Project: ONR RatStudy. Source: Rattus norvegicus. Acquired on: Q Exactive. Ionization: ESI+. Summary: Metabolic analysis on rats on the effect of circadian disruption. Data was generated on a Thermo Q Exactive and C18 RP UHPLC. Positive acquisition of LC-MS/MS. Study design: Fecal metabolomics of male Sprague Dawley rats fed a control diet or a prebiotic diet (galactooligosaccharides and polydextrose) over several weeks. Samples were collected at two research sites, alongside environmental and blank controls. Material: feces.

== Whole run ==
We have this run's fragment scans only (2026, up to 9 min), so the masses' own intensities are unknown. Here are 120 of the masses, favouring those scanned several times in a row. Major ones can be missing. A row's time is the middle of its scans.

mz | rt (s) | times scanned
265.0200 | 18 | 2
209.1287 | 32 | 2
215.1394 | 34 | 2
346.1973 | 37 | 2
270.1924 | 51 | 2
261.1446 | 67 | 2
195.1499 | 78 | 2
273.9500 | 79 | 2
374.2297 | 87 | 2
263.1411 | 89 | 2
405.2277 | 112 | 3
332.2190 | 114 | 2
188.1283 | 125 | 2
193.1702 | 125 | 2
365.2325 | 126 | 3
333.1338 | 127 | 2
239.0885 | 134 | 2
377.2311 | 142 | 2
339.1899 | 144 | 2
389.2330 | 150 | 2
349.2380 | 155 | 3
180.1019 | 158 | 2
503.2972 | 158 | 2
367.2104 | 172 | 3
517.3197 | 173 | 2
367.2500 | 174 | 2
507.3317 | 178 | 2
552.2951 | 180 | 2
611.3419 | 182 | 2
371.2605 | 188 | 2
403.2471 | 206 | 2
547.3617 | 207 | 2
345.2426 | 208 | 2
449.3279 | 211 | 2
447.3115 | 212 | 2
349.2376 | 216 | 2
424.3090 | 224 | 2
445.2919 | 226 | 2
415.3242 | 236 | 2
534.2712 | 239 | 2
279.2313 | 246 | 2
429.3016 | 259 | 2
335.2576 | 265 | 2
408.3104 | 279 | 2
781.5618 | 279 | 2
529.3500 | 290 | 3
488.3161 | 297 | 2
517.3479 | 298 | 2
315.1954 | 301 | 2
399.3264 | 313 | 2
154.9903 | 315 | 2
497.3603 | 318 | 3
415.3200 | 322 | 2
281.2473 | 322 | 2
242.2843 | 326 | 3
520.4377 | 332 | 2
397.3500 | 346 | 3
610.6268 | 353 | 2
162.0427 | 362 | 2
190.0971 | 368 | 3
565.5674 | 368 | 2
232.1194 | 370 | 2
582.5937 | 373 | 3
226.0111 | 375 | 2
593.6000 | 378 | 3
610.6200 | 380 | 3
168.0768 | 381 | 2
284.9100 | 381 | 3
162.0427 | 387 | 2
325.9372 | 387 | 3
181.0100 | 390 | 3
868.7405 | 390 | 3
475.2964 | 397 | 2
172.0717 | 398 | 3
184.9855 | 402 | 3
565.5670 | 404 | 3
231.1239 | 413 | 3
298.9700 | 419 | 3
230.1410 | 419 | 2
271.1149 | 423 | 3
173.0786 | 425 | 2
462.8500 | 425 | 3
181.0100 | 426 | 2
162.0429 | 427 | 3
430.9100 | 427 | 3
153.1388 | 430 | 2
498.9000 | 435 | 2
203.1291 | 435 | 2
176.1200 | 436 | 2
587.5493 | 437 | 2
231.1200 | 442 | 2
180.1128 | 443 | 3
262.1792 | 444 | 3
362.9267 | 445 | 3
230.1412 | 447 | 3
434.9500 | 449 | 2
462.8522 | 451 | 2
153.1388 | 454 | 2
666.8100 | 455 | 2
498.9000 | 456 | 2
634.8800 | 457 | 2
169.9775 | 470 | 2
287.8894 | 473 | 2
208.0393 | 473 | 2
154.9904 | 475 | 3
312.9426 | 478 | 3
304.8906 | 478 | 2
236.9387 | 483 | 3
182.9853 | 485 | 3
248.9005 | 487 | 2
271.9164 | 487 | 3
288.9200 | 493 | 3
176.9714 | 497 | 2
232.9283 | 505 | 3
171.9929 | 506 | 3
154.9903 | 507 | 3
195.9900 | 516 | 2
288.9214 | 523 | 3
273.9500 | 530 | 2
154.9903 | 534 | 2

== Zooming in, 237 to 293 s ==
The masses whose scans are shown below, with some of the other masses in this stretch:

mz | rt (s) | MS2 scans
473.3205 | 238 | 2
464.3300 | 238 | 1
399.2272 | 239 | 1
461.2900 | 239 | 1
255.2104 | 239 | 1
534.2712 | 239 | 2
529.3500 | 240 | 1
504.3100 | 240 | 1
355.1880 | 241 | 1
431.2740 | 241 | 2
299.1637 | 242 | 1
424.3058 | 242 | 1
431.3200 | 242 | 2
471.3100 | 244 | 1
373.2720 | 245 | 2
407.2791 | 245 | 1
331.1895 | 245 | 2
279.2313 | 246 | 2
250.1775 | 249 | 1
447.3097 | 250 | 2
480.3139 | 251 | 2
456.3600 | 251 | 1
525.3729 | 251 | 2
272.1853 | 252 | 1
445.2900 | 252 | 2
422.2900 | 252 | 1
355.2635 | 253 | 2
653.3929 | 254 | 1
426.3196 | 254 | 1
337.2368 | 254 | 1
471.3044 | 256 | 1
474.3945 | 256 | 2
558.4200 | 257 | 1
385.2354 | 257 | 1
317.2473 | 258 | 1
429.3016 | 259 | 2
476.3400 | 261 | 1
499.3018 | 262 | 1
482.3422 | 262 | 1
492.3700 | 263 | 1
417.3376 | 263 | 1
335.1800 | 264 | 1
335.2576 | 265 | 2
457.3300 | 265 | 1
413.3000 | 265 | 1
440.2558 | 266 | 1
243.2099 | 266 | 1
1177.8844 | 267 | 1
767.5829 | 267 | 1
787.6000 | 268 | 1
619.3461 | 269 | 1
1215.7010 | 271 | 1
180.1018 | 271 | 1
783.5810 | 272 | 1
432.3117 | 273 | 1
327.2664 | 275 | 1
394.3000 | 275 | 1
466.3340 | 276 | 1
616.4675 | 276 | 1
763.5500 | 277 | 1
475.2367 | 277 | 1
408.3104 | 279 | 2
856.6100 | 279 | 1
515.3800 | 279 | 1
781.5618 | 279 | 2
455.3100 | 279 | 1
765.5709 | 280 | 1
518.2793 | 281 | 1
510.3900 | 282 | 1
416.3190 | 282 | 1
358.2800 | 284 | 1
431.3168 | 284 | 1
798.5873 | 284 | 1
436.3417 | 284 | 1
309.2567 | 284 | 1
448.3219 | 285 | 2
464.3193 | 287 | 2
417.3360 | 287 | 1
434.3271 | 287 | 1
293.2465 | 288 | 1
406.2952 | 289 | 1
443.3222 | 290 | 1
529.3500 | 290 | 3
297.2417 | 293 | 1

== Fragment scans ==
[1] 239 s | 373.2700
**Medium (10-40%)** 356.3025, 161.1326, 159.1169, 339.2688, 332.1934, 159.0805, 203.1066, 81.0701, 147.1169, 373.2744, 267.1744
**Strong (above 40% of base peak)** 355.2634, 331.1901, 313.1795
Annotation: Low-mass fragments fit 161.1326 C12H17+, 159.1169 C12H15+, 147.1169 C11H15+, 81.0701 C6H9+.

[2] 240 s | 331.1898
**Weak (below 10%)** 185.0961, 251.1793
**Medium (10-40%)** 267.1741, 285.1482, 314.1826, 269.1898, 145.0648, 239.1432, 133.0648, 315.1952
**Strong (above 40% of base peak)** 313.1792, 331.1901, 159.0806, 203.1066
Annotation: Composition C20H27O4+; not identified further. Class: Prenol lipids.
Assigned peaks:
133.0648 C9H9O+
145.0648 C10H9O+
159.0806 C11H11O+
185.0961 C13H13O+
203.1066 C13H15O2+
239.1432 C17H19O+ (C3H8O3 lost)
251.1793 C19H23+ (CH4O4 lost)
267.1741 C19H23O+ (CH2O2 + H2O lost)
269.1898 C19H25O+ (CH2O3 lost)
285.1482 C18H21O3+ (C2H6O lost)
313.1792 C20H25O3+ (H2O lost)
331.1901 C20H27O4+ (precursor)

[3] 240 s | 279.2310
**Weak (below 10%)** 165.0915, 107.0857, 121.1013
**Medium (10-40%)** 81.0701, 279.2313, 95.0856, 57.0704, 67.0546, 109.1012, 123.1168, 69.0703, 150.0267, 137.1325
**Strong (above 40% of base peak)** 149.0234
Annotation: Composition C18H31O2+; not identified further.
Assigned peaks:
57.0704 C4H9+
67.0546 C5H7+
69.0703 C5H9+
81.0701 C6H9+
95.0856 C7H11+
107.0857 C8H11+
109.1012 C8H13+
121.1013 C9H13+
123.1168 C9H15+
137.1325 C10H17+
165.0915 C10H13O2+
279.2313 C18H31O2+ (precursor)

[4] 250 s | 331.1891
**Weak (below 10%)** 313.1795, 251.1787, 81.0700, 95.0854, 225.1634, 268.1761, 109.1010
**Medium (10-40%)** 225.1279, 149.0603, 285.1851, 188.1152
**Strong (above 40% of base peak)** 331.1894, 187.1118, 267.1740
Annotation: Ion C20H27O4+, likely [M+H]+ of C20H26O4; structure open.
Assigned peaks:
81.0700 C6H9+
95.0854 C7H11+
109.1010 C8H13+
149.0603 C9H9O2+
187.1118 C13H15O+
225.1279 C16H17O+
225.1634 C17H21+
251.1787 C19H23+ (CH4O4 lost)
267.1740 C19H23O+ (CH2O2 + H2O lost)
285.1851 C19H25O2+ (CH2O2 lost)
313.1795 C20H25O3+ (H2O lost)
331.1894 C20H27O4+ (precursor)

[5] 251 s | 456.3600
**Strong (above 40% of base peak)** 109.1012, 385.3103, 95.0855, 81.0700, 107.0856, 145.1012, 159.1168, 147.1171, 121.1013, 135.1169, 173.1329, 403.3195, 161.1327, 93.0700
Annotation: Low-mass fragments fit 173.1329 C13H17+, 161.1327 C12H17+, 159.1168 C12H15+, 147.1171 C11H15+, 145.1012 C11H13+, 135.1169 C10H15+, 121.1013 C9H13+, 109.1012 C8H13+, 107.0856 C8H11+, 95.0855 C7H11+, 93.0700 C7H9+, 81.0700 C6H9+. Ranked ion formulas (unconfirmed): C26H51NO3P+, score 0.10; C28H46N3O2+, score 0.09.

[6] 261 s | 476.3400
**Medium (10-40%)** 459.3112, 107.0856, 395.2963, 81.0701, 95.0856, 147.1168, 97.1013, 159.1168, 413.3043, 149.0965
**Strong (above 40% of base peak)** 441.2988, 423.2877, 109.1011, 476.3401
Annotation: Ion formula probably C28H46NO5+.
Assigned peaks:
81.0701 C6H9+
95.0856 C7H11+
97.1013 C7H13+
107.0856 C8H11+
109.1011 C8H13+
147.1168 C11H15+
149.0965 C10H13O+
159.1168 C12H15+
395.2963 C27H39O2+
413.3043 C27H41O3+ (CH5NO2 lost)
423.2877 C28H39O3+ (2 H2O + NH3 lost)
441.2988 C28H41O4+ (H2O + NH3 lost)
459.3112 C28H43O5+ (NH3 lost)
476.3401 C28H46NO5+ (precursor)

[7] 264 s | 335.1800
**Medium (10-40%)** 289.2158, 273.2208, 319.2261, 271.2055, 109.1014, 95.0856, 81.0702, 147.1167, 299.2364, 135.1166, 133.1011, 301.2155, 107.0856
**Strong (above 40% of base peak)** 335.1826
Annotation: Ion formula probably C17H28NaO5+.
Assigned peaks:
81.0702 C6H9+
95.0856 C7H11+
107.0856 C8H11+
109.1014 C8H13+
133.1011 C10H13+
135.1166 C10H15+
147.1167 C11H15+
335.1826 C17H28NaO5+ (precursor)

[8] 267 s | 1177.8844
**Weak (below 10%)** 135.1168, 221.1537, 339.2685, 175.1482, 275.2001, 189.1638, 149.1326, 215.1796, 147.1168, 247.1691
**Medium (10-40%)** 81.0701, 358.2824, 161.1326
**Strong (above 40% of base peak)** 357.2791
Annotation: Low-mass fragments fit 161.1326 C12H17+, 135.1168 C10H15+, 81.0701 C6H9+.

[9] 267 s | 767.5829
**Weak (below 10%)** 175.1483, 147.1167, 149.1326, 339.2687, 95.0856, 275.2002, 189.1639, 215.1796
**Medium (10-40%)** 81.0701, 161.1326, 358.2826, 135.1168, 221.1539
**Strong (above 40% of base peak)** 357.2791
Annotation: [M+H]+ of C48H78O7; a weak lead is CC(CCC(=O)OC1CCC2(C)C(CCC3C2CC(O)C2(C)C(C(C)CCC(=O)O)CCC32)C1)C1CCC2C3CCC4CC(O)CCC4(C)C3CC(O)C12C or something close to it.
Assigned peaks:
81.0701 C6H9+
95.0856 C7H11+
135.1168 C10H15+
147.1167 C11H15+
149.1326 C11H17+
161.1326 C12H17+
175.1483 C13H19+
189.1639 C14H21+
215.1796 C16H23+
221.1539 C14H21O2+
275.2002 C18H27O2+
339.2687 C24H35O+
357.2791 C24H37O2+

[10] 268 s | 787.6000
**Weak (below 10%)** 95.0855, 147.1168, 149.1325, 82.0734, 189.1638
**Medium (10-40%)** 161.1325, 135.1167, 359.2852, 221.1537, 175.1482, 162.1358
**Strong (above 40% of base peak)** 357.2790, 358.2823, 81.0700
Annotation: Composition C48H81O8+; not identified further. What was isolated is the M+2 isotope of that ion.

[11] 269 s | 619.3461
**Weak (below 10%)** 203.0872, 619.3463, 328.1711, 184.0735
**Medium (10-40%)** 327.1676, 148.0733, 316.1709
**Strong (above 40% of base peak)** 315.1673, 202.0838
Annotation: [M+Na]+ of C33H48N4O6, probably Stercobilinogen, CCC1C(=O)NC(Cc2[nH]c(Cc3[nH]c(CC4NC(=O)C(C)C4CC)c(C)c3CCC(=O)O)c(CCC(=O)O)c2C)C1C.
Candidates for C33H48N4O6 [M+Na]+, with the chance of each:
Stercobilinogen, CCC1C(=O)NC(Cc2[nH]c(Cc3[nH]c(CC4NC(=O)C(C)C4CC)c(C)c3CCC(=O)O)c(CCC(=O)O)c2C)C1C (0.77)
something else (0.23)
Assigned peaks:
148.0733 C7H11NNaO+
202.0838 C10H13NNaO2+
619.3463 C33H48N4NaO6+ (precursor)

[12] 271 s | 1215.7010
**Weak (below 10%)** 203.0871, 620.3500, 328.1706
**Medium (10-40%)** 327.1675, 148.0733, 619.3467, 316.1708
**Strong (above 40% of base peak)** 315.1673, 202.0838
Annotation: Comes out with scan 11, and the two masses fit one molecule, C33H48N4O6, as [M+Na]+ there and [2M+Na]+ here. So this ion is probably C66H96N8NaO12+.
Assigned peaks:
148.0733 C7H11NNaO+

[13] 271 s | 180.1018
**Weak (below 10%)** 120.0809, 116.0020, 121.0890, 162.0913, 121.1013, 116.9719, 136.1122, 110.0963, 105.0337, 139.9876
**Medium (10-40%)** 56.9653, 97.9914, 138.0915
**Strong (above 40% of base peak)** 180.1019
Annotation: Composition C10H14NO2+; not identified further.

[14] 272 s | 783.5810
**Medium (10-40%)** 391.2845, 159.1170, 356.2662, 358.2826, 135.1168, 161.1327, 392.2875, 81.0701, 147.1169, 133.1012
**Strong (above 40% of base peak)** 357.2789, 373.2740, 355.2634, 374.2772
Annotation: Ion formula probably C48H79O8+. This scan alone may not settle the call.
Candidates for C48H78O8 [M+H]+, with the chance of each:
CC(CCC(=O)O)C1CCC2C3C(O)CC4CC(OC(=O)CCC(C)C5CCC6C7C(O)CC8CC(O)CCC8(C)C7CC(O)C56C)CCC4(C)C3CCC12C (0.24)
CC(CCC(=O)OC1CCC2(C)C(C1)CC(O)C1C2CC(O)C2(C)C(C(C)CCC(=O)O)CCC12)C1CCC2C3CCC4CC(O)CCC4(C)C3CC(O)C12C (0.06)
CC(CCC(=O)OC1CCC2(C)C(C1)CC(O)C1C2CC(O)C2(C)C(C(C)CCC(=O)O)CCC12)C1CCC2C3C(O)CC4CC(O)CCC4(C)C3CCC12C (0.05)
something else (0.65)
Assigned peaks:
81.0701 C6H9+
133.1012 C10H13+
135.1168 C10H15+
147.1169 C11H15+
159.1170 C12H15+
161.1327 C12H17+
355.2634 C24H35O2+
357.2789 C24H37O2+
373.2740 C24H37O3+
391.2845 C24H39O4+

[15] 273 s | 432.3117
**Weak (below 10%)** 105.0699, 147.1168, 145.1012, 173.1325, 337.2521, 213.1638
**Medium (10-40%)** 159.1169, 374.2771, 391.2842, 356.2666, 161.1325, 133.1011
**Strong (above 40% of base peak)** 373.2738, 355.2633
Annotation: Ion formula probably C26H42NO4+. Another ion of the same compound would help confirm this.
Assigned peaks:
105.0699 C8H9+
133.1011 C10H13+
145.1012 C11H13+
147.1168 C11H15+
159.1169 C12H15+
161.1325 C12H17+
173.1325 C13H17+
213.1638 C16H21+
337.2521 C24H33O+
355.2633 C24H35O2+ (C2H7NO2 lost)
373.2738 C24H37O3+ (C2H5NO lost)
391.2842 C24H39O4+ (C2H3N lost)

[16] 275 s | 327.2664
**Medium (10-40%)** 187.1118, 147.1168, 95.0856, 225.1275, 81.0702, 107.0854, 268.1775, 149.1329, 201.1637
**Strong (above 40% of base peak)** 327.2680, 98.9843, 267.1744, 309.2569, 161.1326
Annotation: Composition C23H35O+; not identified further.
Candidates, with the chance of each:
C#CC(C)C1CCC2C3CC=C4CC(O)CCC4(C)C3CCC12C as [M+H]+ (0.10)
C=C1C=CCC23CCC4C(CCC5CC(O)CCC54C)C2CCC13 as [M+H]+ (0.09)
C=C=CC(O)C1CCC2C3CCC4CC(O)CCC4(C)C3CCC12C as [M+H-H2O]+ (0.03)
something else (0.78)
Assigned peaks:
81.0702 C6H9+
95.0856 C7H11+
107.0854 C8H11+
147.1168 C11H15+
149.1329 C11H17+
161.1326 C12H17+
187.1118 C13H15O+
201.1637 C15H21+
309.2569 C23H33+ (H2O lost)
327.2680 C23H35O+ (precursor)

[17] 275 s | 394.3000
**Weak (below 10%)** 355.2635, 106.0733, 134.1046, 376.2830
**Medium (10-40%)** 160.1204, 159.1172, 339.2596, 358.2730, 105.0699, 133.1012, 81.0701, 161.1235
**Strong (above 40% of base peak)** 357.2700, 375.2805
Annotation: Low-mass fragments fit 159.1172 C12H15+, 133.1012 C10H13+, 105.0699 C8H9+, 81.0701 C6H9+.

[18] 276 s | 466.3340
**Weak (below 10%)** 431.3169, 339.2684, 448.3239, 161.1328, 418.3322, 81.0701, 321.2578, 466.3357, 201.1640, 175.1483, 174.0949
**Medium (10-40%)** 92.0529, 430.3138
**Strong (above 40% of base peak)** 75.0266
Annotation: [M+H]+ of C27H47NO3S; a weak lead is CSCCNC(=O)CCC(C)C1CCC2C3CCC4CC(O)CCC4(C)C3CC(O)C12C or something close to it. Class: Steroids and steroid derivatives.
Candidates for C27H47NO3S [M+H]+, with the chance of each:
CSCCNC(=O)CCC(C)C1CCC2C3CCC4CC(O)CCC4(C)C3CC(O)C12C (0.43)
CSCCNC(=O)CCC(C)C1CCC2C3C(O)CC4CC(O)CCC4(C)C3CCC12C (0.19)
something else (0.38)
Assigned peaks:
75.0266 C3H7S+
81.0701 C6H9+
92.0529 C3H10NS+
161.1328 C12H17+
321.2578 C24H33+
339.2684 C24H35O+
418.3322 C26H44NO3+ (CH4S lost)
430.3138 C27H44NOS+ (2 H2O lost)
448.3239 C27H46NO2S+ (H2O lost)
466.3357 C27H48NO3S+ (precursor)

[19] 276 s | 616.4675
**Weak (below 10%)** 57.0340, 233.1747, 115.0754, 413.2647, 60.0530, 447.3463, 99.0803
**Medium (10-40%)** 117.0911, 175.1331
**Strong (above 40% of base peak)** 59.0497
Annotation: [M+NH4]+ of C30H62O11, probably PPG (10), CC(O)COC(C)COC(C)COC(C)COC(C)COC(C)COC(C)COC(C)COC(C)COC(C)CO.
Candidates for C30H62O11 [M+NH4]+, with the chance of each:
PPG (10), CC(O)COC(C)COC(C)COC(C)COC(C)COC(C)COC(C)COC(C)COC(C)COC(C)CO (0.81)
CC(O)COC(C)COC(C)COC(C)COC(C)COCC(C)OCC(C)OCC(C)OCC(C)OCC(C)O (0.06)
something else (0.13)
Assigned peaks:
57.0340 C3H5O+
59.0497 C3H7O+
115.0754 C6H11O2+
117.0911 C6H13O2+
175.1331 C9H19O3+
233.1747 C12H25O4+

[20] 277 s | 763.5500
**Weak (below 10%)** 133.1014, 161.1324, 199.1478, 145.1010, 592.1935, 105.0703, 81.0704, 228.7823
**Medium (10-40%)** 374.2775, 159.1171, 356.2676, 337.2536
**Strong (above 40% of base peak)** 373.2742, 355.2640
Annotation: Low-mass fragments fit 161.1324 C12H17+, 159.1171 C12H15+, 133.1014 C10H13+.

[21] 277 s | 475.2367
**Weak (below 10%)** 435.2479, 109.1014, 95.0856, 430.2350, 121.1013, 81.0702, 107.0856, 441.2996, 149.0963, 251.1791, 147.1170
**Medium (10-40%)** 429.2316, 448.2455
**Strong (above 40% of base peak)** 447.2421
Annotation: Ion formula probably C20H35N4O9+. The call may need more than this one scan.

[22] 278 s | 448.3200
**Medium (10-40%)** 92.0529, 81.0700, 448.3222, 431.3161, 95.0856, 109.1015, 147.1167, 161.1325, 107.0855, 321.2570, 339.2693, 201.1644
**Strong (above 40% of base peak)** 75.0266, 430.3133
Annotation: Low-mass fragments fit 161.1325 C12H17+, 147.1167 C11H15+, 109.1015 C8H13+, 107.0855 C8H11+, 95.0856 C7H11+, 81.0700 C6H9+.

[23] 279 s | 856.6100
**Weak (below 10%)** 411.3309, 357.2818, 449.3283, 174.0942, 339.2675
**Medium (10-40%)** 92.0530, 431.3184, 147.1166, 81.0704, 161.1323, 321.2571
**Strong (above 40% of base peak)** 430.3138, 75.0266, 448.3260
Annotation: Low-mass fragments fit 161.1323 C12H17+, 147.1166 C11H15+, 81.0704 C6H9+.

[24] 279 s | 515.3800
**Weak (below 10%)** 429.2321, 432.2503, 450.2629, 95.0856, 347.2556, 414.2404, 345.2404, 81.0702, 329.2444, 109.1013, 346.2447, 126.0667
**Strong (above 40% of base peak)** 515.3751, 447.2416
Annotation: Low-mass fragments fit 109.1013 C8H13+, 95.0856 C7H11+, 81.0702 C6H9+.

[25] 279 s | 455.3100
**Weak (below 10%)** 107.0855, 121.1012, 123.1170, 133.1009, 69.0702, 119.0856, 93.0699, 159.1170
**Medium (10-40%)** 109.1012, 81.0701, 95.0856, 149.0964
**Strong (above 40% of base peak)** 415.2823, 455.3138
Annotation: Low-mass fragments fit 159.1170 C12H15+, 133.1009 C10H13+, 123.1170 C9H15+, 121.1012 C9H13+, 119.0856 C9H11+, 109.1012 C8H13+, 107.0855 C8H11+, 95.0856 C7H11+, 93.0699 C7H9+, 81.0701 C6H9+, 69.0702 C5H9+. Ranked ion formulas (unconfirmed): C24H43N2O6+, score 0.12.

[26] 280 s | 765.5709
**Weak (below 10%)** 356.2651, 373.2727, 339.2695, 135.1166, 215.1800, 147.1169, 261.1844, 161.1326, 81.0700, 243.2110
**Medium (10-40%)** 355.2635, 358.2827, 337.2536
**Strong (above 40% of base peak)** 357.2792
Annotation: [M+H]+ of C48H76O7; a weak lead is CC(CCC(=O)OC1CCC2(C)C(C1)CC(O)C1C2CCC2(C)C(C(C)CCC(=O)O)CCC12)C1CCC2C3C(=O)CC4CC(O)CCC4(C)C3CCC12C or something close to it. This scan alone may not settle the call.
Candidates, with the chance of each:
CC(CCC(=O)OC1CCC2(C)C(C1)CC(O)C1C2CCC2(C)C(C(C)CCC(=O)O)CCC12)C1CCC2C3C(=O)CC4CC(O)CCC4(C)C3CCC12C as [M+H]+ (0.20)
CC(CCC(=O)O)C1CCC2C3C(O)CC4CC(OC(=O)CCC(C)C5CCC6C7C(O)CC8CC(O)CCC8(C)C7CC(O)C56C)CCC4(C)C3CCC12C as [M+H-H2O]+ (0.07)
CC(CCC(=O)OC1CCC2(C)C(CCC3C2CC(O)C2(C)C(C(C)CCC(=O)O)CCC32)C1)C1CCC2C3CCC4CC(O)CCC4(C)C3CC(=O)C12C as [M+H]+ (0.04)
something else (0.69)
Assigned peaks:
81.0700 C6H9+
135.1166 C10H15+
147.1169 C11H15+
161.1326 C12H17+
215.1800 C16H23+
243.2110 C18H27+
261.1844 C17H25O2+
337.2536 C24H33O+
339.2695 C24H35O+
355.2635 C24H35O2+
357.2792 C24H37O2+
373.2727 C24H37O3+

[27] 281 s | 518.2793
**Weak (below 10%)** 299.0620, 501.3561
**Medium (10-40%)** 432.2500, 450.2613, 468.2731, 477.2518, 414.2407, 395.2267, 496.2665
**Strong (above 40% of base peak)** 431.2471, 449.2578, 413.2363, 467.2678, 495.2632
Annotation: Ranked ion formulas (unconfirmed): C25H44NO8S+, score 0.23.

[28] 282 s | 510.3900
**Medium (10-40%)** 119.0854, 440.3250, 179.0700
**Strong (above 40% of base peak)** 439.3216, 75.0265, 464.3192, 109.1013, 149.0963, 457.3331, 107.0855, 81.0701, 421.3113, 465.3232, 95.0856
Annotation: Low-mass fragments fit 119.0854 C9H11+, 109.1013 C8H13+, 107.0855 C8H11+, 95.0856 C7H11+, 81.0701 C6H9+.

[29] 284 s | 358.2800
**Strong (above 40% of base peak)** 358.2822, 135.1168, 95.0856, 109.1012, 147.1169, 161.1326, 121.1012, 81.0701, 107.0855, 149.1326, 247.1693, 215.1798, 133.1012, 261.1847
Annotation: Low-mass fragments fit 149.1326 C11H17+, 147.1169 C11H15+, 135.1168 C10H15+, 133.1012 C10H13+, 121.1012 C9H13+, 109.1012 C8H13+, 107.0855 C8H11+, 95.0856 C7H11+, 81.0701 C6H9+.

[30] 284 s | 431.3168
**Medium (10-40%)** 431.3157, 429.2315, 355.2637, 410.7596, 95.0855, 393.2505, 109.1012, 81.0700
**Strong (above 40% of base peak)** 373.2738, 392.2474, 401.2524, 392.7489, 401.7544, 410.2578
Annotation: Composition C27H43O4+; not identified further. This scan alone may not settle the call. Some main peaks are unassigned, so the spectrum may be mixed.

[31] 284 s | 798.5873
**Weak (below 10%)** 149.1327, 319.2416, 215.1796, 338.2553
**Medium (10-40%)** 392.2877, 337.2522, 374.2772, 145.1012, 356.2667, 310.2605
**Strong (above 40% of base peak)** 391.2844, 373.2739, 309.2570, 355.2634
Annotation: [2M+NH4]+ of C24H38O4; probably 12-Ketolithocholic acid, CC(CCC(=O)O)C1CCC2C3CCC4CC(O)CCC4(C)C3CC(=O)C12C or a near isomer. Another ion of the same compound would help confirm this.
Assigned peaks:
145.1012 C11H13+
149.1327 C11H17+
215.1796 C16H23+
309.2570 C23H33+
319.2416 C24H31+
337.2522 C24H33O+
355.2634 C24H35O2+
373.2739 C24H37O3+
391.2844 C24H39O4+

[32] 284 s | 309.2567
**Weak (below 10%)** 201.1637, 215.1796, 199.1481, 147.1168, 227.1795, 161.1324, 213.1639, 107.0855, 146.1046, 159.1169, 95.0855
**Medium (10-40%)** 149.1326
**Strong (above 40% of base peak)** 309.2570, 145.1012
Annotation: Ion formula probably C23H33+. Possibly formed in the source.
Assigned peaks:
95.0855 C7H11+
107.0855 C8H11+
145.1012 C11H13+
147.1168 C11H15+
149.1326 C11H17+
159.1169 C12H15+
161.1324 C12H17+
199.1481 C15H19+
201.1637 C15H21+
213.1639 C16H21+ (C7H12 lost)
215.1796 C16H23+ (C7H10 lost)
227.1795 C17H23+ (C6H10 lost)
309.2570 C23H33+ (precursor)

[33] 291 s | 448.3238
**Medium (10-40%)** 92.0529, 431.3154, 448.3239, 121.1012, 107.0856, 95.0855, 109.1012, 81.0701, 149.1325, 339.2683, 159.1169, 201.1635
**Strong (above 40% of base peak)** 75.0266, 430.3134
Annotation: Level 4: C27H46NO2S+.
Assigned peaks:
75.0266 C3H7S+
81.0701 C6H9+
92.0529 C3H10NS+
95.0855 C7H11+
107.0856 C8H11+
109.1012 C8H13+
121.1012 C9H13+
149.1325 C11H17+
159.1169 C12H15+
201.1635 C15H21+
339.2683 C24H35O+
430.3134 C27H44NOS+ (H2O lost)
448.3239 C27H46NO2S+ (precursor)

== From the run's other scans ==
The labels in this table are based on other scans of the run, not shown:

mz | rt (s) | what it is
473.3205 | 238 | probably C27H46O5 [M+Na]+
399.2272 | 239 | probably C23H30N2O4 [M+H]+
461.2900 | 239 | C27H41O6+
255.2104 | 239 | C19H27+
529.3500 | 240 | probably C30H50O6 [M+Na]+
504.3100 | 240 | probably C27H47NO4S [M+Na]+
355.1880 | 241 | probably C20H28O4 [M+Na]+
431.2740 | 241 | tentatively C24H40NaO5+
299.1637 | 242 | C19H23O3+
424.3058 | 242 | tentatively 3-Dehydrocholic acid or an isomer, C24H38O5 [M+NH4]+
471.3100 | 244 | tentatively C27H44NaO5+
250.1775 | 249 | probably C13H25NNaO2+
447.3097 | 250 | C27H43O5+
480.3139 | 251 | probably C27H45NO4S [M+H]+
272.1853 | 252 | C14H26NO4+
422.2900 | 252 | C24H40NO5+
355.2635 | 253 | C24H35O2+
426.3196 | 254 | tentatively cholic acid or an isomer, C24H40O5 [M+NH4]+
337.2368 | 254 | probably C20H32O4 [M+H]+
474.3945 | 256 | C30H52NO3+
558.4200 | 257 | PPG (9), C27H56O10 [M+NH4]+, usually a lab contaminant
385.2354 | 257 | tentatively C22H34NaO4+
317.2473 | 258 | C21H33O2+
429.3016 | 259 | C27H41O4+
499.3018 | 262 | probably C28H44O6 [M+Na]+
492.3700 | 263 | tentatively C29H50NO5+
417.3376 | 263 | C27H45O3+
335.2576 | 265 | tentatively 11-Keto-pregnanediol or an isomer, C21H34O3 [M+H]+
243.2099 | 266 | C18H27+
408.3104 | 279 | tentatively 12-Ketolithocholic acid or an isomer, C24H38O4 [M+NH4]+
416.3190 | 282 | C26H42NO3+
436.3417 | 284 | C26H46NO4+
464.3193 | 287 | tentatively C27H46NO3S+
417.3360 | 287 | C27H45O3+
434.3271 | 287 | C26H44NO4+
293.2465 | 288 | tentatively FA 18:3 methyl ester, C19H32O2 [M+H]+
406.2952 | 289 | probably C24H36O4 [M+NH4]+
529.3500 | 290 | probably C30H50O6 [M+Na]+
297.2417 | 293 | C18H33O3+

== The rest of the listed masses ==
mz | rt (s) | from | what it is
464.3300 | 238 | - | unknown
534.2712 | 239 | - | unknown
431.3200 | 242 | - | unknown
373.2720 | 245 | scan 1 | unknown
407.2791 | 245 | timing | probably [M+H]+ of the molecule that gives 424.3058 (tentatively 3-Dehydrocholic acid or an isomer)
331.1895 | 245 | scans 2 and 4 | probably C20H26O4 [M+H]+
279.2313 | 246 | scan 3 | C18H31O2+
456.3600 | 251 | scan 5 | unknown
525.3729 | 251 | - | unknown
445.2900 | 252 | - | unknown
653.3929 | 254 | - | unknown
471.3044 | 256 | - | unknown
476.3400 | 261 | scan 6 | tentatively C28H46NO5+
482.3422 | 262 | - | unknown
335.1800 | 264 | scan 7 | tentatively C17H28NaO5+
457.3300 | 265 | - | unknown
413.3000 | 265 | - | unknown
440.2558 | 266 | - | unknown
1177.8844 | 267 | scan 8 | unknown
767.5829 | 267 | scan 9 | tentatively CC(CCC(=O)OC1CCC2(C)C(CCC3C2CC(O)C2(C)C(C(C)CCC(=O)O)CCC32)C1)C1CCC2C3CCC4CC(O)CCC4(C)C3CC(O)C12C or an isomer, C48H78O7 [M+H]+
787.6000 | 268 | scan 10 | perhaps an isotope peak of C48H81O8+
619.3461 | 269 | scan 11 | likely Stercobilinogen, C33H48N4O6 [M+Na]+
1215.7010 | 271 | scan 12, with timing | probably [2M+Na]+ of the molecule that gives 619.3461 (likely Stercobilinogen)
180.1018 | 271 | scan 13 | probably C10H14NO2+
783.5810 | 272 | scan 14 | tentatively C48H79O8+
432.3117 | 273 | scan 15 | tentatively C26H42NO4+
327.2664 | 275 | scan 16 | C23H35O+
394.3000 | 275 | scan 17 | unknown
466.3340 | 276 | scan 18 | tentatively CSCCNC(=O)CCC(C)C1CCC2C3CCC4CC(O)CCC4(C)C3CC(O)C12C or an isomer, C27H47NO3S [M+H]+
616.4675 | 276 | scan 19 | likely PPG (10), C30H62O11 [M+NH4]+, usually a lab contaminant
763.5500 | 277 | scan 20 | unknown
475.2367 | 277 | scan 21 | tentatively C20H35N4O9+
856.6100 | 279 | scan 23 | unknown
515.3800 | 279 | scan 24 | unknown
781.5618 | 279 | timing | probably [2M+H]+ of the molecule that gives 798.5873 (likely 12-Ketolithocholic acid or an isomer)
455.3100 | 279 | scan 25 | unknown
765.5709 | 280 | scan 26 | tentatively CC(CCC(=O)OC1CCC2(C)C(C1)CC(O)C1C2CCC2(C)C(C(C)CCC(=O)O)CCC12)C1CCC2C3C(=O)CC4CC(O)CCC4(C)C3CCC12C or an isomer, C48H76O7 [M+H]+
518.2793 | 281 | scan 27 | unknown
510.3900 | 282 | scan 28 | unknown
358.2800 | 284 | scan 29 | unknown
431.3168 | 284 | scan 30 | probably C27H43O4+ (the spectrum may be mixed)
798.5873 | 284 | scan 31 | likely 12-Ketolithocholic acid or an isomer, C24H38O4 [2M+NH4]+
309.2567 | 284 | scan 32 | tentatively C23H33+
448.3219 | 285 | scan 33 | C27H46NO2S+
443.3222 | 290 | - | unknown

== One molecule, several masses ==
- At 242 s, 2 masses probably come from one molecule, tentatively 3-Dehydrocholic acid or an isomer (C24H38O5): 424.3058 [M+NH4]+ and 407.2791 [M+H]+.
- At 269 s, 2 masses probably come from one molecule, likely Stercobilinogen (C33H48N4O6): 619.3461 [M+Na]+ and 1215.7010 [2M+Na]+.
- At 284 s, 2 masses probably come from one molecule, likely 12-Ketolithocholic acid or an isomer (C24H38O4): 798.5873 [2M+NH4]+ and 781.5618 [2M+H]+.